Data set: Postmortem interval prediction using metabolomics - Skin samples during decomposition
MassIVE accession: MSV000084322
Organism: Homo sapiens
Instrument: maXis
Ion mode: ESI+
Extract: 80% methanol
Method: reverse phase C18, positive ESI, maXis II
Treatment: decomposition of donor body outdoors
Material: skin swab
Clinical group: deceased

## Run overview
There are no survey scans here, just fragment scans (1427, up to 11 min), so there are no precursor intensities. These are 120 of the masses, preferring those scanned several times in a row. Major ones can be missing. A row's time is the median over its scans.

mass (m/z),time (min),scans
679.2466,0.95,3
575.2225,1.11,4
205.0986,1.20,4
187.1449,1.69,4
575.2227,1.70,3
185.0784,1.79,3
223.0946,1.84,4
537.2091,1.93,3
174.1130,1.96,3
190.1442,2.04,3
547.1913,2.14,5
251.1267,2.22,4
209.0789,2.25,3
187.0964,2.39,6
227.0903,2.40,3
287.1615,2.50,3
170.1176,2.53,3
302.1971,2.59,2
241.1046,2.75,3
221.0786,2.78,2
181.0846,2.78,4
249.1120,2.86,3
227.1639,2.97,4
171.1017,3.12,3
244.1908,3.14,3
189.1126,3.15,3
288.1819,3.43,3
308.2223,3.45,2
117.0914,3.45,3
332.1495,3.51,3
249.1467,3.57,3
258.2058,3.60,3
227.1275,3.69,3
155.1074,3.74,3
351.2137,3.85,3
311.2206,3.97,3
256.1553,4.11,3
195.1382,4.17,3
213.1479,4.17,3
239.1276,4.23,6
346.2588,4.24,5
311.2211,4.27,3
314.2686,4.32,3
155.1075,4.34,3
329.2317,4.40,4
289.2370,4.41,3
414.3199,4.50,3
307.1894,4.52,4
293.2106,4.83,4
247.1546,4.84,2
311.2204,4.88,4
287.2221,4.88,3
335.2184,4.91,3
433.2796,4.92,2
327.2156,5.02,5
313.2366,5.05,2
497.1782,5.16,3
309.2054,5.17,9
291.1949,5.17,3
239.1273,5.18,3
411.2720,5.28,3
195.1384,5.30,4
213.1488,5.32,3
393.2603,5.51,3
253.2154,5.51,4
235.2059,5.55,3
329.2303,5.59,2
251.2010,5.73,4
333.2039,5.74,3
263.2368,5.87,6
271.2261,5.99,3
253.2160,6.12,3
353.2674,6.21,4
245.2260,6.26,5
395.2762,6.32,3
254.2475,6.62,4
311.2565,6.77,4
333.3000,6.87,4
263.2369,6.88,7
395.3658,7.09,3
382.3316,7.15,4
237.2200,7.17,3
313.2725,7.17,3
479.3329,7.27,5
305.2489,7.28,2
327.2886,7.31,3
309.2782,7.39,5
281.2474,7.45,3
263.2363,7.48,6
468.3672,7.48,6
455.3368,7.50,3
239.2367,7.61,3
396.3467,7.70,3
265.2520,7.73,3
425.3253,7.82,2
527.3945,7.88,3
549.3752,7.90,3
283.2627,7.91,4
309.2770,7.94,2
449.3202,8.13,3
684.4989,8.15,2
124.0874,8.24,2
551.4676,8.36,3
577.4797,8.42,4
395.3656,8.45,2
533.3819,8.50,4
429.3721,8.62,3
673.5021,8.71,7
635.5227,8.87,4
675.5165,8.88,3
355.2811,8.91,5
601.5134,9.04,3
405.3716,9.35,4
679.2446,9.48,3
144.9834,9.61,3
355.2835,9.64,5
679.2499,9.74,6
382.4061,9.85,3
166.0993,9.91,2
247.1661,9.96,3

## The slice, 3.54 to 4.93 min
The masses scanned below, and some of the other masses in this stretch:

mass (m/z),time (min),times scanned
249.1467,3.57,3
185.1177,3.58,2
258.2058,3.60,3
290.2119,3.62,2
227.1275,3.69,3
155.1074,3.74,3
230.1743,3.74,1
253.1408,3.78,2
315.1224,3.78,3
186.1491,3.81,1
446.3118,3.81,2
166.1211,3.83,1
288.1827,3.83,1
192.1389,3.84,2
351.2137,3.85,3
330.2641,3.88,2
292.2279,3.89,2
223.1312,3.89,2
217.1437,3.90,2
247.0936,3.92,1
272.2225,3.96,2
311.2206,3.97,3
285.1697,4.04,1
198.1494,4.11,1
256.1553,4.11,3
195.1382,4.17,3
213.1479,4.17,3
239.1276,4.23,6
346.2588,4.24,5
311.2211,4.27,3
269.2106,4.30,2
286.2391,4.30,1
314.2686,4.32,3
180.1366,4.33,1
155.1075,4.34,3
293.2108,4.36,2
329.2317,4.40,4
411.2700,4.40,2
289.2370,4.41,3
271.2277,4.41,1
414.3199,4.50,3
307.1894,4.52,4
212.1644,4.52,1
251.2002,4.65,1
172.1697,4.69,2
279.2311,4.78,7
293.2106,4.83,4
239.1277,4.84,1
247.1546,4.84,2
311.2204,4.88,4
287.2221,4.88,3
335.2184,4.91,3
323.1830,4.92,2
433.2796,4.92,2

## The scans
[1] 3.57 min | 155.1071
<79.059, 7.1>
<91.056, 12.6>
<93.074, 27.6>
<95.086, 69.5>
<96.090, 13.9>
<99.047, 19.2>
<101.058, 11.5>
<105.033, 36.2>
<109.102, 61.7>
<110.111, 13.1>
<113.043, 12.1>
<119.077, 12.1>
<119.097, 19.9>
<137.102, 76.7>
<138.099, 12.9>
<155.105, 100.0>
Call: C9H15O2+; most likely C9H14O2 as [M+H]+. No structure assigned.

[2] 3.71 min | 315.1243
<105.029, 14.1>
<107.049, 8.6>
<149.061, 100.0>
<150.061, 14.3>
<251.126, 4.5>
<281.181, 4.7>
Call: Likely Diethylene glycol dibenzoate, O=C(OCCOCCOC(=O)c1ccccc1)c1ccccc1 or a close isomer (C18H18O5, [M+H]+). Confidence 0.82.
Peak assignments:
  107.049 C7H7O+
  149.061 C9H9O2+ (C9H10O3 lost)
Structure candidates for C18H18O5 [M+H]+, most likely first:
  Diethylene glycol dibenzoate, O=C(OCCOCCOC(=O)c1ccccc1)c1ccccc1: 40%
  not listed: 60%

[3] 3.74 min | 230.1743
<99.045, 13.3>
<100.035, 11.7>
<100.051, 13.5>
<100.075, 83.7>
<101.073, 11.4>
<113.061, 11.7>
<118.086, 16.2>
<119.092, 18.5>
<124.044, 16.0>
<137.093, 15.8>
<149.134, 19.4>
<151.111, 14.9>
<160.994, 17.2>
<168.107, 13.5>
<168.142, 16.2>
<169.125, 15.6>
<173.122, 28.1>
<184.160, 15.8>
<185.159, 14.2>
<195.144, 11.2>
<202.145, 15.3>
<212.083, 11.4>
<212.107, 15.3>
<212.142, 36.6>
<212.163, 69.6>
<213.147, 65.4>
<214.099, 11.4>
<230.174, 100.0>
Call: The ion is C12H24NO3+. Confidence 0.98.
Peak assignments:
  99.045 C5H7O2+ (C7H17NO lost)
  100.075 C5H10NO+ (C7H14O2 lost)
  113.061 C6H9O2+ (C6H15NO lost)
  118.086 C5H12NO2+ (C7H12O lost)
  149.134 C11H17+
  151.111 C10H15O+
  202.145 C10H20NO3+ (C2H4 lost)
  212.163 C12H22NO2+ (H2O lost)
  213.147 C12H21O3+ (NH3 lost)
  230.174 C12H24NO3+ precursor

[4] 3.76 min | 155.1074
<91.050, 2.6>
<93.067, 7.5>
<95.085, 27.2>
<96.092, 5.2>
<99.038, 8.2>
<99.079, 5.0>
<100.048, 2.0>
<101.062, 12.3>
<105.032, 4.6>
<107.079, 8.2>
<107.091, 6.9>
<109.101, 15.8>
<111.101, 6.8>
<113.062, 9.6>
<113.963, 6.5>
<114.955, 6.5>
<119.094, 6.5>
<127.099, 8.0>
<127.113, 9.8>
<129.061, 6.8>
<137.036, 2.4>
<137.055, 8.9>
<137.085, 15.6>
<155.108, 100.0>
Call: Ion formula probably C9H15O2+.

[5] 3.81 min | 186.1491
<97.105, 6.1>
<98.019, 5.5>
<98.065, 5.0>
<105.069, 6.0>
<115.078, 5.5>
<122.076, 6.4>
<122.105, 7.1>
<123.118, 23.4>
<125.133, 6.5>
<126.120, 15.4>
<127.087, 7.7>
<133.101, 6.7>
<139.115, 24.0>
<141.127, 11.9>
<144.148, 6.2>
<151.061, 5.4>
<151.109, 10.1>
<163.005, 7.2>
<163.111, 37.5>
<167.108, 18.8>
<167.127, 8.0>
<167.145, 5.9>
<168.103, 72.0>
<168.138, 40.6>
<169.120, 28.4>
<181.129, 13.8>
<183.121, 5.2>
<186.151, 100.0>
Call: Ion formula probably C10H20NO2+.

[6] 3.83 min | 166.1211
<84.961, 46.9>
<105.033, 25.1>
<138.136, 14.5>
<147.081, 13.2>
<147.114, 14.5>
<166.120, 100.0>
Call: Ion formula probably C8H17NNaO+. This ion alone may not settle the call.

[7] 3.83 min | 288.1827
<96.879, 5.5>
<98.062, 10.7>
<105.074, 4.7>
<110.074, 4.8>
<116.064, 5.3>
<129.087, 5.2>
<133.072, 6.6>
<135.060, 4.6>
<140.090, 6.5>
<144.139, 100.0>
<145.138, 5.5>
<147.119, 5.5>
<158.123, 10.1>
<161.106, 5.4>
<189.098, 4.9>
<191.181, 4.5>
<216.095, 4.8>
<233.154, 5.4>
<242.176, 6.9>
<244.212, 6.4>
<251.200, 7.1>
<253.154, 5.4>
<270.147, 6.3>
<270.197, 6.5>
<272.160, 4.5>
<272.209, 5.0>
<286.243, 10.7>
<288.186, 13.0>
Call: Small ions: 98.062 C5H8NO+. Formula candidates: C14H26NO5+, score 0.14. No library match.

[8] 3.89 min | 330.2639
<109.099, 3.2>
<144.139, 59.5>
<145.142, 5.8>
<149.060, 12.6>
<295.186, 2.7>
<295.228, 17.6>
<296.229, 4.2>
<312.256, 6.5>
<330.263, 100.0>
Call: C18H36NO4+; most likely C18H35NO4 as [M+H]+. No structure assigned. Confidence 0.87.
Peak assignments:
  144.139 C8H18NO+ (C10H18O3 lost)
  149.060 C9H9O2+
  295.228 C18H31O3+ (H2O + NH3 lost)
  312.256 C18H34NO3+ (H2O lost)
  330.263 C18H36NO4+ precursor

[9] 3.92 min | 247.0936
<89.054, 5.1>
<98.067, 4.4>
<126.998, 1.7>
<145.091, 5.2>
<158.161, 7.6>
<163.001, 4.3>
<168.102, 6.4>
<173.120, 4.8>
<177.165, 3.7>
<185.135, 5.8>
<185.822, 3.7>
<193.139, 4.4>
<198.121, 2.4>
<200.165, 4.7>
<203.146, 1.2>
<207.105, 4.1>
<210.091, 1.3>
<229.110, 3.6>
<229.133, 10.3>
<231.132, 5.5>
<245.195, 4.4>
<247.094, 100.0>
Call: Ion formula probably C14H15O4+. May be an in-source fragment.

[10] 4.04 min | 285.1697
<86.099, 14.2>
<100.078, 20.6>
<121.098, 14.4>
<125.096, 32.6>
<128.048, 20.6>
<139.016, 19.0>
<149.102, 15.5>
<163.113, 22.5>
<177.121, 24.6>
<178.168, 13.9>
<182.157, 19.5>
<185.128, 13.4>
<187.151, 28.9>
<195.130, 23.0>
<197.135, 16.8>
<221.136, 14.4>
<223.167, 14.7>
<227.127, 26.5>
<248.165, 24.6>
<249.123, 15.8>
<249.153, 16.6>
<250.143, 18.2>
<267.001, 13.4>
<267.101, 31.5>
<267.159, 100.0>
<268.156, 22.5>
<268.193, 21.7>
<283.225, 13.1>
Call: [M+H]+ of C15H24O5; best candidate, uncertain: Dihydroartemisinin, CC1CCC2C(C)C(O)OC3OC4(C)CCC1C32OO4. Much of the strong signal is not assigned to this ion.

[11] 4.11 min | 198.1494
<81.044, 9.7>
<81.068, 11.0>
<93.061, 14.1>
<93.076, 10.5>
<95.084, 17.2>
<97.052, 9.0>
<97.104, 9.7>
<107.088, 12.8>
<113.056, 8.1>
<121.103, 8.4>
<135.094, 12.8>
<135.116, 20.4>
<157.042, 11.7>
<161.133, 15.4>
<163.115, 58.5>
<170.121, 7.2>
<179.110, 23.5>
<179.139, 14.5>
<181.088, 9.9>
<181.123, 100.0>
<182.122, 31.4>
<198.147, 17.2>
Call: Ion formula probably C11H20NO2+.

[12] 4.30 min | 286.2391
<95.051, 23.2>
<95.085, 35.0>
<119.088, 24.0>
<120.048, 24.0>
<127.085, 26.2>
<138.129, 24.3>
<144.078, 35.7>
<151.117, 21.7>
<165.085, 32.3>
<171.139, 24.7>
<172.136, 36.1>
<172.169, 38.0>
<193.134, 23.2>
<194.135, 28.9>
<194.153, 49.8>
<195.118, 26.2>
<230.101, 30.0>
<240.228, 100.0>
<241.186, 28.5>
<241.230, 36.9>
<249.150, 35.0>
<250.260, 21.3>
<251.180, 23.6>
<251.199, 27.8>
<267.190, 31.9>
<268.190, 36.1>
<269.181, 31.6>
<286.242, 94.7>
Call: Small ions: 138.129 C9H16N+. Formula: undetermined. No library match.

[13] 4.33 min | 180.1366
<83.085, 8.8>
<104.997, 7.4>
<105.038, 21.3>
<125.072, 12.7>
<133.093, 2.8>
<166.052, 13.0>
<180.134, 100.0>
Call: Ion formula probably C9H19NNaO+. This ion alone may not settle the call.

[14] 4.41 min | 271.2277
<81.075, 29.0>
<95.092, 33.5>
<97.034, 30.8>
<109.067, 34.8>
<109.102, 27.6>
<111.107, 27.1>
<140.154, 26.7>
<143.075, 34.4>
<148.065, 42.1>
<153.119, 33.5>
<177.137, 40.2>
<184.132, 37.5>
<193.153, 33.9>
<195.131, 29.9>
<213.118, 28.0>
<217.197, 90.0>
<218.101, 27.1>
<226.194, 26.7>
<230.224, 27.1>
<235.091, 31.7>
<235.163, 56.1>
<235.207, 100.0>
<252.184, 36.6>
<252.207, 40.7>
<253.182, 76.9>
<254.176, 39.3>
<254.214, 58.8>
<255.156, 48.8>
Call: Ion formula probably C16H31O3+. This ion alone may not settle the call. Much of the strong signal is not assigned to this ion.

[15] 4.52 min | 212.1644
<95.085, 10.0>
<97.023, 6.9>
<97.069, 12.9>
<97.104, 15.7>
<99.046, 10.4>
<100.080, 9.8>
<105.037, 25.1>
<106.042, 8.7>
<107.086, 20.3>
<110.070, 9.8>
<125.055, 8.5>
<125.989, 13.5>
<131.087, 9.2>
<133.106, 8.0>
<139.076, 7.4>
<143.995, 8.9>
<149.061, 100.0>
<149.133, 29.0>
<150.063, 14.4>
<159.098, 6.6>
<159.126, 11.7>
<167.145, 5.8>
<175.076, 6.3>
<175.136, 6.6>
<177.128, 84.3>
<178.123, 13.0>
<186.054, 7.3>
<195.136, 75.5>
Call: Ion formula probably C12H22NO2+. Confidence 0.85.
Peak assignments:
  95.085 C7H11+ (C5H11NO2 lost)
  99.046 C5H7O2+ (C7H15N lost)
  107.086 C8H11+ (C4H11NO2 lost)
  131.087 C10H11+
  139.076 C8H11O2+ (C4H11N lost)
  149.133 C11H17+ (CH5NO2 lost)
  167.145 C11H19O+ (CH3NO lost)
  177.128 C12H17O+ (H2O + NH3 lost)
  178.123 C11H16NO+
  195.136 C12H19O2+ (NH3 lost)

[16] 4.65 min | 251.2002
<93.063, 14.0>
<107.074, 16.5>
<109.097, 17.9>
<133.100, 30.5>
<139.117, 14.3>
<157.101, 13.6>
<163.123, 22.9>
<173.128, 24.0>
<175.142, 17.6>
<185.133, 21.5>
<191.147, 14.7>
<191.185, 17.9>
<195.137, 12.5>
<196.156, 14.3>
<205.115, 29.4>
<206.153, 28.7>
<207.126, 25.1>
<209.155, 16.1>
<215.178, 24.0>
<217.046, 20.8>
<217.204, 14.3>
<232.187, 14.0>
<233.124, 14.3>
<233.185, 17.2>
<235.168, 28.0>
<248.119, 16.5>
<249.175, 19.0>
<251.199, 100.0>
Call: The ion is C16H27O2+. Much of the strong signal is not assigned to this ion.

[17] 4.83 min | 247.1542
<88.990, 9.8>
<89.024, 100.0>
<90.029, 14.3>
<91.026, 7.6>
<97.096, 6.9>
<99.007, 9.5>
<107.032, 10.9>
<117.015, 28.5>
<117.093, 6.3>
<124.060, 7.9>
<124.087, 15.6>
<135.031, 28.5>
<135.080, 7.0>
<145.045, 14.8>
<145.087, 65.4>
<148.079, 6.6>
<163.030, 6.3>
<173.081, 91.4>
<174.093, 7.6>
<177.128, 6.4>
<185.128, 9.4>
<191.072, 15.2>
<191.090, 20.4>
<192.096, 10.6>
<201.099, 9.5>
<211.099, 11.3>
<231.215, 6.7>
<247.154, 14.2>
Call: C12H23O5+; most likely C12H22O5 as [M+H]+. No structure assigned. A better scan would help confirm this. Confidence 0.93.
Peak assignments:
  89.024 C3H5O3+ (C9H18O2 lost)
  99.007 C4H3O3+
  135.080 C9H11O+
  145.087 C7H13O3+ (C5H10O2 lost)
  173.081 C8H13O4+ (C4H10O lost)
  191.090 C8H15O5+ (C4H8 lost)
  247.154 C12H23O5+ precursor
Structure candidates for C12H22O5 [M+H]+, most likely first:
  dibutyl (s)-malate, CCCCOC(=O)CC(O)C(=O)OCCCC: 17%
  butyl 2-(2-butoxy-2-oxoethoxy)acetate, CCCCOC(=O)COCC(=O)OCCCC: 5%
  not listed: 78%

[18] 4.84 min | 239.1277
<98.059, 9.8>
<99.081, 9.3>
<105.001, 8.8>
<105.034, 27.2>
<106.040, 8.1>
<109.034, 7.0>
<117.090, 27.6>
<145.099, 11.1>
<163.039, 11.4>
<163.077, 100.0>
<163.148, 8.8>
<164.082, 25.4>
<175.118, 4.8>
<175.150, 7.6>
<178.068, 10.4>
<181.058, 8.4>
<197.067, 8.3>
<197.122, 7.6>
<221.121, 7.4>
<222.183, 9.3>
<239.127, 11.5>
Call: C13H19O4+; most likely C13H18O4 as [M+H]+. No structure assigned. Confidence 0.82.
Peak assignments:
  99.081 C6H11O+ (C7H8O3 lost)
  105.034 C7H5O+ (C6H14O3 lost)
  117.090 C6H13O2+ (C7H6O2 lost)
  163.077 C10H11O2+ (C3H8O2 lost)
  239.127 C13H19O4+ precursor
Structure candidates for C13H18O4 [M+H]+, most likely first:
  1-(2-hydroxypropoxy)propan-2-yl benzoate, CC(O)COCC(C)OC(=O)c1ccccc1: 38%
  1-(1-hydroxypropan-2-yloxy)propan-2-yl benzoate, CC(CO)OCC(C)OC(=O)c1ccccc1: 9%
  not listed: 53%

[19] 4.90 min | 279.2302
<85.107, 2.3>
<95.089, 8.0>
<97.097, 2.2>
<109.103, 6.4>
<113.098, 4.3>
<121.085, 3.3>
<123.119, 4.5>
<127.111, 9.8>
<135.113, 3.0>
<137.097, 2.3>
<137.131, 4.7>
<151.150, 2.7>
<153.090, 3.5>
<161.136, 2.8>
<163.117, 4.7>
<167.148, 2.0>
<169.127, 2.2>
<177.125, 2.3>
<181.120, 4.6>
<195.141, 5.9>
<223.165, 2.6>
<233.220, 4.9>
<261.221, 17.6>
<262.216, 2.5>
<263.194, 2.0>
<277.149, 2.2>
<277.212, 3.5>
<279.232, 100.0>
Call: The ion is C18H31O2+.

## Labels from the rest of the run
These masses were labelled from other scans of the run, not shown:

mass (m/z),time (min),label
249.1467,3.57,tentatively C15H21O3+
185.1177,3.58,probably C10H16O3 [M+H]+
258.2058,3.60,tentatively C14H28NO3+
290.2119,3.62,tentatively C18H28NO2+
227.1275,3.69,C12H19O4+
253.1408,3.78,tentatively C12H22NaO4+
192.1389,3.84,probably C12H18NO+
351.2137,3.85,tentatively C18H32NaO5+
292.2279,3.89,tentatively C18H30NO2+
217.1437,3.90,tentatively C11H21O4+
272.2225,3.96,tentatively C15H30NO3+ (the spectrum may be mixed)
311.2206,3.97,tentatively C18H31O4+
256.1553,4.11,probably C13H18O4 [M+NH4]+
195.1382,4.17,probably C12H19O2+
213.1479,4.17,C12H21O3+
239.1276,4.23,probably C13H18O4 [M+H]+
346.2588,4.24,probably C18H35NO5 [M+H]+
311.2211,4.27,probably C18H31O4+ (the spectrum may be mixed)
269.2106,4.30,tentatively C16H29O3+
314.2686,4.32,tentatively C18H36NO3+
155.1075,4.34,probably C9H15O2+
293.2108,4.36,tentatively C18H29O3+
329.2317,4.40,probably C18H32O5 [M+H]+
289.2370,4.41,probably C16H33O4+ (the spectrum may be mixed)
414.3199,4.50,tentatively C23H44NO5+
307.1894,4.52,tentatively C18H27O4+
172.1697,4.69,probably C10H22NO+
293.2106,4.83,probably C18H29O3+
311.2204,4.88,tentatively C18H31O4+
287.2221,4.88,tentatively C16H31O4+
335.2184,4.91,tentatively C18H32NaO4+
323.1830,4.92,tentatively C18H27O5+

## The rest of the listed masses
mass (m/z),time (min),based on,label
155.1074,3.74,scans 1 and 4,probably C9H14O2 [M+H]+
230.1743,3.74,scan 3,C12H24NO3+
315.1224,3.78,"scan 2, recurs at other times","likely Diethylene glycol dibenzoate or an isomer, C18H18O5 [M+H]+, usually a lab contaminant (perhaps background, or a peak's tail)"
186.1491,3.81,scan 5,tentatively C10H20NO2+
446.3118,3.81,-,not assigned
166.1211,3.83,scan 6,tentatively C8H17NNaO+
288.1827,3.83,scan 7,not assigned
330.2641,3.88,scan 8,probably C18H35NO4 [M+H]+
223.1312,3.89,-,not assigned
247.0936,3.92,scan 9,tentatively C14H15O4+
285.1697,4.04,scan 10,"tentatively Dihydroartemisinin, C15H24O5 [M+H]+ (the spectrum may be mixed)"
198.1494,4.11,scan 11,tentatively C11H20NO2+
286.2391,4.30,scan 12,not assigned
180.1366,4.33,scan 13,tentatively C9H19NNaO+
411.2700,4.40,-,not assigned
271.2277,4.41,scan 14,tentatively C16H31O3+ (the spectrum may be mixed)
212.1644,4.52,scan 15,tentatively C12H22NO2+
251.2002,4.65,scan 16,probably C16H27O2+ (the spectrum may be mixed)
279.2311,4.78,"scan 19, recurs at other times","probably C18H31O2+ (perhaps background, or a peak's tail)"
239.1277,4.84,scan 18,probably C13H18O4 [M+H]+
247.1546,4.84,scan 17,probably C12H22O5 [M+H]+
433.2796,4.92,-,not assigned